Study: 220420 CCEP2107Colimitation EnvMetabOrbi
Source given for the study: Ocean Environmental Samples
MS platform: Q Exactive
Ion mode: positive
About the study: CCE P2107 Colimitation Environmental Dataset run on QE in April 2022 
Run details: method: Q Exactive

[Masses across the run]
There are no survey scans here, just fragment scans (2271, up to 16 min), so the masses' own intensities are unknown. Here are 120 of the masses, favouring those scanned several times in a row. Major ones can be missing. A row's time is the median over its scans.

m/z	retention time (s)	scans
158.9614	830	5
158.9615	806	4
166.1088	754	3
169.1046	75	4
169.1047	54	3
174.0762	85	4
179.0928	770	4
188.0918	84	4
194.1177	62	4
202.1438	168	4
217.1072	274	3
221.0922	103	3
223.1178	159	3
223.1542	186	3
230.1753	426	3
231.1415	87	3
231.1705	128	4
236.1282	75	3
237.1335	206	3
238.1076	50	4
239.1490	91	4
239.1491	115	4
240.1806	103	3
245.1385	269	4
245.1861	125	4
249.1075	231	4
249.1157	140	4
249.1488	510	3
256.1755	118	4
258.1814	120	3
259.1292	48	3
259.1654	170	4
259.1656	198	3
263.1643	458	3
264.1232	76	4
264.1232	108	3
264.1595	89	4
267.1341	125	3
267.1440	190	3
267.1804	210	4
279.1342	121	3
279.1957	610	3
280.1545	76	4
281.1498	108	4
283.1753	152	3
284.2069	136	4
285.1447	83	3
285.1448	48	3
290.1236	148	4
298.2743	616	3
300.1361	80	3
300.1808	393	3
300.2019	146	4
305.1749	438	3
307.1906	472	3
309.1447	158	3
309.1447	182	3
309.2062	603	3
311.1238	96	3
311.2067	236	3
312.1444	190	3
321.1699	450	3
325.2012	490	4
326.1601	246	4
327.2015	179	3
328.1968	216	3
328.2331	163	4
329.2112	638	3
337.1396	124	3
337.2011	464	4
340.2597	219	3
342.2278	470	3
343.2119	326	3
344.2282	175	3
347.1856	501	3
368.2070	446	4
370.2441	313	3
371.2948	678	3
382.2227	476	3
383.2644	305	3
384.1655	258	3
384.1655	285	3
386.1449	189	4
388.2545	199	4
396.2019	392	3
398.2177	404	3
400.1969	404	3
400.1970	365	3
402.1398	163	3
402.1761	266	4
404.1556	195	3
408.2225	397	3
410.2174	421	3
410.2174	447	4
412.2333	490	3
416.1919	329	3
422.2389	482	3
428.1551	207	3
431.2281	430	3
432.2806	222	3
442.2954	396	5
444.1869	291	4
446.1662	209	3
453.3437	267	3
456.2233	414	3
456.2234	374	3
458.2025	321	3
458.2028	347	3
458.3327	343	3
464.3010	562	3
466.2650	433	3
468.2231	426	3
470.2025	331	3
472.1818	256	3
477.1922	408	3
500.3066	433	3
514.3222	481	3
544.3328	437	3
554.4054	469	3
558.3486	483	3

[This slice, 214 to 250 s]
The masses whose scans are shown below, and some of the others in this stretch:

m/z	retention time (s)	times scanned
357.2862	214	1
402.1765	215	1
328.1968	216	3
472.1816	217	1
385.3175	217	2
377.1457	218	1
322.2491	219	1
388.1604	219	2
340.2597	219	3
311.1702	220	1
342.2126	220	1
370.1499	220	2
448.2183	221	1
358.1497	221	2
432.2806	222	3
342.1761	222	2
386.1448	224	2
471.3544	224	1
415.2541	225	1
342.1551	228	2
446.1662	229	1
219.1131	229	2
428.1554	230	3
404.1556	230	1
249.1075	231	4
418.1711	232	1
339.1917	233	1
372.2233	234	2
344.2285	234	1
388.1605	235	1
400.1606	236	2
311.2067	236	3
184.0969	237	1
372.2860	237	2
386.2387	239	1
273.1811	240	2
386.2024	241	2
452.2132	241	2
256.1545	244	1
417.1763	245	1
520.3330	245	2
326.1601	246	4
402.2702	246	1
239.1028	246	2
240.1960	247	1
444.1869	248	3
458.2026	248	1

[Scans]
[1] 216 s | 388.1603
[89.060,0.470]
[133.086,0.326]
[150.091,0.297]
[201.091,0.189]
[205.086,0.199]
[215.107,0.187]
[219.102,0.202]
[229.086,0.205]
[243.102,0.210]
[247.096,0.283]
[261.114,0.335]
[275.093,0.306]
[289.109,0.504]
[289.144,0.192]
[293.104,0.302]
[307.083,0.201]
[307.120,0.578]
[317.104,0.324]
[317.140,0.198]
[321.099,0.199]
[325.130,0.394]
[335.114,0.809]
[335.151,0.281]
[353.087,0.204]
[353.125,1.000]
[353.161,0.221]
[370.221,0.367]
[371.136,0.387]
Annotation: Ion formula C17H26NO9+; adduct and structure open.

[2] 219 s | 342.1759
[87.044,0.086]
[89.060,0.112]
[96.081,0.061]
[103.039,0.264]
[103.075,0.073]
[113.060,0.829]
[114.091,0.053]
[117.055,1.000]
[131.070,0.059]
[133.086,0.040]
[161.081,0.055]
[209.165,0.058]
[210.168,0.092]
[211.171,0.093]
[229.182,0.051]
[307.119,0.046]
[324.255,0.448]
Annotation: Ion C13H28NO9+, likely [M+NH4]+ of C13H24O9; structure open. Confidence 0.77.
Ranked candidates for C13H24O9 [M+NH4]+: COC(=O)COCCOCCOCCOCCOCC(=O)O (27%); none of these (73%)

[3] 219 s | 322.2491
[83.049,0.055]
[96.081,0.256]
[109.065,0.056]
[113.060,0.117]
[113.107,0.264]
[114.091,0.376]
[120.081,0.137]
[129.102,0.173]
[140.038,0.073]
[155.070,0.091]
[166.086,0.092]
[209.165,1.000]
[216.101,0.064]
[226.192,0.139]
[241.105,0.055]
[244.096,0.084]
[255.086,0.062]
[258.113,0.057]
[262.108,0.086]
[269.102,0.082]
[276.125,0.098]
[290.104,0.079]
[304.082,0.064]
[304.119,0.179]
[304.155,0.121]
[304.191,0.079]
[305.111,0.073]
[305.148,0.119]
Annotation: Low-mass fragments fit 129.102 C6H13N2O+, 120.081 C8H10N+, 114.091 C6H12NO+, 113.107 C6H13N2+, 96.081 C6H10N+. Candidate ion formulas, none certain: C18H32N3O2+ 0.40.

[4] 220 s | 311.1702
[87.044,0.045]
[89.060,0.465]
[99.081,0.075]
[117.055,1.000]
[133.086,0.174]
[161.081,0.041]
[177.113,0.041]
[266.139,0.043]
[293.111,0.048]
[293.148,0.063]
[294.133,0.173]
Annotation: Tentatively COC(=O)COCCOCCOCCOCCOCCO or a related isomer (C13H26O8, [M+H]+). Confidence 0.51.
Ranked candidates for C13H26O8 [M+H]+: COC(=O)COCCOCCOCCOCCOCCO (21%); none of these (79%)

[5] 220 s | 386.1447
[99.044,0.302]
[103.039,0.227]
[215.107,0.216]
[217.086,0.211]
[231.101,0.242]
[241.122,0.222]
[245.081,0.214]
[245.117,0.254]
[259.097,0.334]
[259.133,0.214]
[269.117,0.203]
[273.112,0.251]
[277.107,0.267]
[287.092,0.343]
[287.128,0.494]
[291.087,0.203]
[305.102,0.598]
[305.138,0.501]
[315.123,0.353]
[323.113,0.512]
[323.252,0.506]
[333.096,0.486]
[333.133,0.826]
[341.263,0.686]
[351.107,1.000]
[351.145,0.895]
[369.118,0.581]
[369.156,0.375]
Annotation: Losses from the precursor: NH3 to 369.118, H2O + NH3 to 351.107. Ion C17H24NO9+, likely [M+NH4]+ of C17H20O9; structure open. Confidence 0.87.

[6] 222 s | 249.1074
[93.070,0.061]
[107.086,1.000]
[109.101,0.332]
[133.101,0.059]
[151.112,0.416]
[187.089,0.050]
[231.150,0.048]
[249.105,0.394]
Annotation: Low-mass fragments fit 133.101 C10H13+, 109.101 C8H13+, 107.086 C8H11+, 93.070 C7H9+. Candidate ion formulas, none certain: C11H22O2PS+ 0.08.

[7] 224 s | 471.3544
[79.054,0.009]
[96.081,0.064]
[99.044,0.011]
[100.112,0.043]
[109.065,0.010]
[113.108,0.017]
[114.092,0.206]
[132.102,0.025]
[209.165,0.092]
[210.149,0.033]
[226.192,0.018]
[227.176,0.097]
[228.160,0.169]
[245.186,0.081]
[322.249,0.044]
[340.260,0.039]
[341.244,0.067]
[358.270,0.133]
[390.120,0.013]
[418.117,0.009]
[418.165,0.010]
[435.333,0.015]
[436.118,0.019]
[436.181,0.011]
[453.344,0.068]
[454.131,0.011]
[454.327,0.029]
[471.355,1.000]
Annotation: Losses from the precursor: NH3 to 454.327, H2O to 453.344. [M+H]+ of C24H46N4O5, probably NCCCCCC(=O)NCCCCCC(=O)NCCCCCC(=O)NCCCCCC(=O)O. Confidence 0.76. Likely class: Fatty Acyls.
Ranked candidates for C24H46N4O5 [M+H]+: NCCCCCC(=O)NCCCCCC(=O)NCCCCCC(=O)NCCCCCC(=O)O (76%); none of these (24%)

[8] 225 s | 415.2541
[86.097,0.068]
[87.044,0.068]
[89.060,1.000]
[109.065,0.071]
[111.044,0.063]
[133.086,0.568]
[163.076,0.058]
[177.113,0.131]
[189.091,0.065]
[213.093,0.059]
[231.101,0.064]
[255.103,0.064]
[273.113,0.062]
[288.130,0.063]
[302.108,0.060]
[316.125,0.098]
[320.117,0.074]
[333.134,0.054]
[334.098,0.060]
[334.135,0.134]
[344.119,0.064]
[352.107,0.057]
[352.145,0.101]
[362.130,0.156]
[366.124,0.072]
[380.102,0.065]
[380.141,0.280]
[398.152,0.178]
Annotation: [M+H]+ of C18H38O10, probably Nonaethylene glycol, OCCOCCOCCOCCOCCOCCOCCOCCOCCO. Confidence 0.72.
Ranked candidates for C18H38O10 [M+H]+: Nonaethylene glycol, OCCOCCOCCOCCOCCOCCOCCOCCOCCO (72%); none of these (28%)

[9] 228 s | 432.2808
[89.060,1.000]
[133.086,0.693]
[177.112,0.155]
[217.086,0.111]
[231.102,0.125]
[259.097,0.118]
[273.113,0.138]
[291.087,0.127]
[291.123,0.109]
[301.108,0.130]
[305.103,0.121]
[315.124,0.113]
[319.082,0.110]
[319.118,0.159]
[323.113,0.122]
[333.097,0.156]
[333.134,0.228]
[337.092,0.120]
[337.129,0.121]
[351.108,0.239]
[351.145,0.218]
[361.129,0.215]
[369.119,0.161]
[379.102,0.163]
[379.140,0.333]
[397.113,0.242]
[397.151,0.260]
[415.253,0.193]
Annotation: Elutes with scan 8, and the two masses fit one molecule, C18H38O10, as [M+H]+ there and [M+NH4]+ here. Likely Nonaethylene glycol, OCCOCCOCCOCCOCCOCCOCCOCCOCCO or a close isomer (C18H38O10, [M+NH4]+). Some main peaks are unassigned, so the spectrum may be mixed.

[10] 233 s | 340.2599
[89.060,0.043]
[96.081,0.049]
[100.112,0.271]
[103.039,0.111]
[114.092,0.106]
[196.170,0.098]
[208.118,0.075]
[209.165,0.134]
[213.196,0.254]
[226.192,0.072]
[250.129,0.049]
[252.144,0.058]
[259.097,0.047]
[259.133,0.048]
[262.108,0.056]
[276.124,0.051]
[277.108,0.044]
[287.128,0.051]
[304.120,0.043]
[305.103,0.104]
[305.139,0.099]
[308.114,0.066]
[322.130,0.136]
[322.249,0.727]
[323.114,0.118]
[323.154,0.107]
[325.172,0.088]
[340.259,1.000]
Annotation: Losses from the precursor: H2O to 322.249. Ion C18H34N3O3+, likely [M+H]+ of C18H33N3O3; structure open. Confidence 0.88.
Ranked candidates for C18H33N3O3 [M+H]+: O=C1CCCCCNC(=O)CCCCC(=O)NCCCCCCN1 (in silico) (17%); O=C1CCCCCNC(=O)CCCCCNC(=O)CCCCCN1 (12%); none of these (71%)

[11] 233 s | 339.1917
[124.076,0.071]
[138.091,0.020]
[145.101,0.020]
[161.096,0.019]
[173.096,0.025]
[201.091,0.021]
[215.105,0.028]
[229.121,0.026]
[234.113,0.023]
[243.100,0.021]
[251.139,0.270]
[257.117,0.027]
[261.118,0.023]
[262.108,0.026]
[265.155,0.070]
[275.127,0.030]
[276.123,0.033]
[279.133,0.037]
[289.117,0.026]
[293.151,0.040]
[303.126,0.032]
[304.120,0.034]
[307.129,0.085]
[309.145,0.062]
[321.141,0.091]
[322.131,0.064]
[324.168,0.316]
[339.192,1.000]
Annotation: Losses from the precursor: C2H6O to 293.151. Best ion formula, uncertain: C17H27N2O5+. A better scan would help confirm this. Confidence 0.77.

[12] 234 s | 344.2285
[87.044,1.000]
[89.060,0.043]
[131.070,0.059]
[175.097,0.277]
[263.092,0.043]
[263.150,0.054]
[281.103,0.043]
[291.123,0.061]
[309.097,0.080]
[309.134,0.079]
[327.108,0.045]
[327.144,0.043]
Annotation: Tentatively heptaethylene glycol, OCCOCCOCCOCCOCCOCCOCCO (C14H30O8, [M+NH4]+). Confidence 0.68.
Ranked candidates for C14H30O8 [M+NH4]+: heptaethylene glycol, OCCOCCOCCOCCOCCOCCOCCO (68%); none of these (32%)

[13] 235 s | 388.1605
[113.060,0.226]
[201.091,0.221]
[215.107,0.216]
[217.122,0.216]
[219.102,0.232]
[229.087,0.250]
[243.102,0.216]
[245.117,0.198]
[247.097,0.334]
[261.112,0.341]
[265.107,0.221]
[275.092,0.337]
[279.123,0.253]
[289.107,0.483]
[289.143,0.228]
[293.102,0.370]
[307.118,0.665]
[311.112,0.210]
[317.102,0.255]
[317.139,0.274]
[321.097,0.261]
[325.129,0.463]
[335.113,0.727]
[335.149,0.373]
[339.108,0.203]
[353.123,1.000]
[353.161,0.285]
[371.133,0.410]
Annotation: Ion C17H26NO9+, likely [M+NH4]+ of C17H22O9; structure open. Confidence 0.98. Likely class: Prenol lipids.

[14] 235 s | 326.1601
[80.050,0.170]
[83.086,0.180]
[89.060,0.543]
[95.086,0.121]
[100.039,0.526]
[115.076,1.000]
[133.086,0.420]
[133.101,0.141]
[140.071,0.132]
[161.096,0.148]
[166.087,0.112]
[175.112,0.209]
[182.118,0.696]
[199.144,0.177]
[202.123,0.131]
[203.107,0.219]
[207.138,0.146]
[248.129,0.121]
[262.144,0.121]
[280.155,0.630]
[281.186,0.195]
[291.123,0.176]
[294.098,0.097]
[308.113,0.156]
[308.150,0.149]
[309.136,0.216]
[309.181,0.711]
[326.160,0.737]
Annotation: Ion formula C16H24NO6+; adduct and structure open. Confidence 0.99.

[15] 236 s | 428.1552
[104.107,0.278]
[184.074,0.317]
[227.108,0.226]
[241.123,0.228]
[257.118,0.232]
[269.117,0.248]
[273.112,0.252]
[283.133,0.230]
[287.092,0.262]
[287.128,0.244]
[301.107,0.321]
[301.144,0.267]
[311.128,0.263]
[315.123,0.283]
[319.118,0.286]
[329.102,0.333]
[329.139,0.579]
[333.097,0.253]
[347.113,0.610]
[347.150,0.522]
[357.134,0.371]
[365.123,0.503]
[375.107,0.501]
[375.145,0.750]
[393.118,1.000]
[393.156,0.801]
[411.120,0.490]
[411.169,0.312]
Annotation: Losses from the precursor: H2O + NH3 to 393.118. Low-mass fragments fit 104.107 C5H14NO+.

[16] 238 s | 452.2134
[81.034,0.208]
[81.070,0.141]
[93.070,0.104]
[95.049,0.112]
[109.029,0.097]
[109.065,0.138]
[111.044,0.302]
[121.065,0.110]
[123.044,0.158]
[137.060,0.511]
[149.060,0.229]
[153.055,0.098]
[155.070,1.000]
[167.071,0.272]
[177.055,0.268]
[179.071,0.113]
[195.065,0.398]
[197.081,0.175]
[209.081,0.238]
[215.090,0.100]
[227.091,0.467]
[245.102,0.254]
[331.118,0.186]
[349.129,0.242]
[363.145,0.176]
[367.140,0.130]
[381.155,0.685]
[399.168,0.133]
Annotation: Ion C19H34NO11+, likely [M+NH4]+ of C19H30O11; structure open. Confidence 1.00.

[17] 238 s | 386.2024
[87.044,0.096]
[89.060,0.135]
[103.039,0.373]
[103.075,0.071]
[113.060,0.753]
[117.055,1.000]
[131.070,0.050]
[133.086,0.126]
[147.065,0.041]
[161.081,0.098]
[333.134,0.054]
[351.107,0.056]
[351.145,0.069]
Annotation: Tentatively COC(=O)COCCOCCOCCOCCOCCOCC(=O)O or a related isomer (C15H28O10, [M+NH4]+). Confidence 0.51.
Ranked candidates for C15H28O10 [M+NH4]+: COC(=O)COCCOCCOCCOCCOCCOCC(=O)O (27%); none of these (73%)

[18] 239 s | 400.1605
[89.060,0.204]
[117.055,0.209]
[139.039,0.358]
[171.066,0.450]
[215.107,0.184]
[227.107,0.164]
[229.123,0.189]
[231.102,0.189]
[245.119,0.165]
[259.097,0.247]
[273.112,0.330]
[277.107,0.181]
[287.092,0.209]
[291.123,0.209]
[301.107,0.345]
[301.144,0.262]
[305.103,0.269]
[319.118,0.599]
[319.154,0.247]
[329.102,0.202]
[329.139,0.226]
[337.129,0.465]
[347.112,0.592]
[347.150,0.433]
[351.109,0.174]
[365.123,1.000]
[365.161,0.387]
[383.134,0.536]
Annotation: Ion C18H26NO9+, likely [M+NH4]+ of C18H22O9; structure open. Confidence 0.96.

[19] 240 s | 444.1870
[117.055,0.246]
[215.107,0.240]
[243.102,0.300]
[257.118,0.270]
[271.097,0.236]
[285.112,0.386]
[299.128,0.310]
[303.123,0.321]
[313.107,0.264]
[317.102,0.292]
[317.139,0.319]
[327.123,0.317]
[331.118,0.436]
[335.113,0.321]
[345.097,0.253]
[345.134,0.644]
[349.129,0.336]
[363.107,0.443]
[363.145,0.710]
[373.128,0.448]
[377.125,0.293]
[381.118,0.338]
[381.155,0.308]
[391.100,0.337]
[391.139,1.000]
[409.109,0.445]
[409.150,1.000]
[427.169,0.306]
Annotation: Ion C20H30NO10+, likely [M+NH4]+ of C20H26O10; structure open. Confidence 0.97.

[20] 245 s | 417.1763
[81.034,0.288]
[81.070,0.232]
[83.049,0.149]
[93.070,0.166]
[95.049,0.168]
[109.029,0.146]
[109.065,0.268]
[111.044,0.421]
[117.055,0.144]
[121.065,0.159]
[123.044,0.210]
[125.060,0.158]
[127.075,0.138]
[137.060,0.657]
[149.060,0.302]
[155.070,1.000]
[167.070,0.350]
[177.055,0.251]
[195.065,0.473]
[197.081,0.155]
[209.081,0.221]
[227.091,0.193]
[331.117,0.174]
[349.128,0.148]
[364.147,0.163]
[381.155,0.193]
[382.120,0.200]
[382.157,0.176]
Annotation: Elutes with scan 16, and together they fit one molecule, C19H30O11, as [M+NH4]+ there and [M+H-H2O]+ here. Without that clue: Losses from the precursor: 2 H2O to 381.155, C12H20O10 to 93.070. Low-mass fragments fit 167.070 C9H11O3+, 155.070 C8H11O3+, 137.060 C8H9O2+, 111.044 C6H7O2+, 81.034 C5H5O+.

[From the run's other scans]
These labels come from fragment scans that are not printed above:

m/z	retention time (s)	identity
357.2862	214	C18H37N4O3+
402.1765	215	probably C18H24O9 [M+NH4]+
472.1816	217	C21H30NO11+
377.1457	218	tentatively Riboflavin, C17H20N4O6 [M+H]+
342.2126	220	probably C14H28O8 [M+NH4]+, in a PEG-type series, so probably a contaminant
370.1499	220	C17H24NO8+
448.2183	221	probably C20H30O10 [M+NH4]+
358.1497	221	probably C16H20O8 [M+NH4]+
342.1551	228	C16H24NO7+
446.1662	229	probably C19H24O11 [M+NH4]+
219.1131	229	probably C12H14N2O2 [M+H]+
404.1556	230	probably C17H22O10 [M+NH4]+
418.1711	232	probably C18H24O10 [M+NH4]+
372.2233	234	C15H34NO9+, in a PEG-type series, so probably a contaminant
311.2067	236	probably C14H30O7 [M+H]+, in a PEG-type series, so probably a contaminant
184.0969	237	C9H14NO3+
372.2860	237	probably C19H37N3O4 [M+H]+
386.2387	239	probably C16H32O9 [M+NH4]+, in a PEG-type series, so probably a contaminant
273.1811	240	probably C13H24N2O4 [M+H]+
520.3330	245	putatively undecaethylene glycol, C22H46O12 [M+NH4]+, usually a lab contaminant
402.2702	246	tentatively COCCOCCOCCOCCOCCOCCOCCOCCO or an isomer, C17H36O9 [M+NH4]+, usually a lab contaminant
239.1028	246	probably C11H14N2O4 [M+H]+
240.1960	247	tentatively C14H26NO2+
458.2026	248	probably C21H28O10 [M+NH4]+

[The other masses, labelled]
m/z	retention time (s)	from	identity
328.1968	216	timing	probably [M+NH4]+ of the molecule that gives 311.1702 (tentatively COC(=O)COCCOCCOCCOCCOCCO or an isomer), usually a lab contaminant
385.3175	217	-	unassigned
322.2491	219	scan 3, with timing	probably [M+H-H2O]+ of the molecule that gives 340.2597 (C18H33N3O3)
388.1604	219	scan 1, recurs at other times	probably C17H26NO9+ (perhaps background, or a peak's tail)
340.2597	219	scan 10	probably C18H33N3O3 [M+H]+
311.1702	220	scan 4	tentatively COC(=O)COCCOCCOCCOCCOCCO or an isomer, C13H26O8 [M+H]+, usually a lab contaminant
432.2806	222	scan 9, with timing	probably [M+NH4]+ of the molecule that gives 415.2541 (likely Nonaethylene glycol), usually a lab contaminant
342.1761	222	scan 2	probably C13H24O9 [M+NH4]+
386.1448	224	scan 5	probably C17H20O9 [M+NH4]+
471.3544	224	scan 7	likely NCCCCCC(=O)NCCCCCC(=O)NCCCCCC(=O)NCCCCCC(=O)O, C24H46N4O5 [M+H]+, usually a lab contaminant
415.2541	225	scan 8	likely Nonaethylene glycol, C18H38O10 [M+H]+, usually a lab contaminant
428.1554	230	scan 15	unassigned
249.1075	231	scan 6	unassigned
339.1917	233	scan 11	tentatively C17H27N2O5+
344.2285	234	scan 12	tentatively heptaethylene glycol, C14H30O8 [M+NH4]+, usually a lab contaminant
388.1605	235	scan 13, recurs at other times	probably C17H22O9 [M+NH4]+ (perhaps background, or a peak's tail)
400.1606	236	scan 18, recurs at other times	probably C18H22O9 [M+NH4]+ (perhaps background, or a peak's tail)
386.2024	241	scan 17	tentatively COC(=O)COCCOCCOCCOCCOCCOCC(=O)O or an isomer, C15H28O10 [M+NH4]+, usually a lab contaminant
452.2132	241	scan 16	probably C19H30O11 [M+NH4]+
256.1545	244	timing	probably [M+H-NH3]+ of the molecule that gives 273.1811 (C13H24N2O4)
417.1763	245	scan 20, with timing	probably [M+H-H2O]+ of the molecule that gives 452.2132 (C19H30O11)
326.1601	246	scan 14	C16H24NO6+
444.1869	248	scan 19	probably C20H26O10 [M+NH4]+

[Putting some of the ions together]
- At 219 s, 2 masses probably come from one molecule, C18H33N3O3: 340.2597 [M+H]+ and 322.2491 [M+H-H2O]+.
- At 220 s, 2 masses probably come from one molecule, tentatively COC(=O)COCCOCCOCCOCCOCCO or an isomer (C13H26O8), usually a lab contaminant: 311.1702 [M+H]+ and 328.1968 [M+NH4]+.
- At 225 s, 2 masses probably come from one molecule, likely Nonaethylene glycol (C18H38O10), usually a lab contaminant: 415.2541 [M+H]+ and 432.2806 [M+NH4]+.
- At 240 s, 2 masses probably come from one molecule, C13H24N2O4: 273.1811 [M+H]+ and 256.1545 [M+H-NH3]+.
- At 241 s, 2 masses probably come from one molecule, C19H30O11: 452.2132 [M+NH4]+ and 417.1763 [M+H-H2O]+.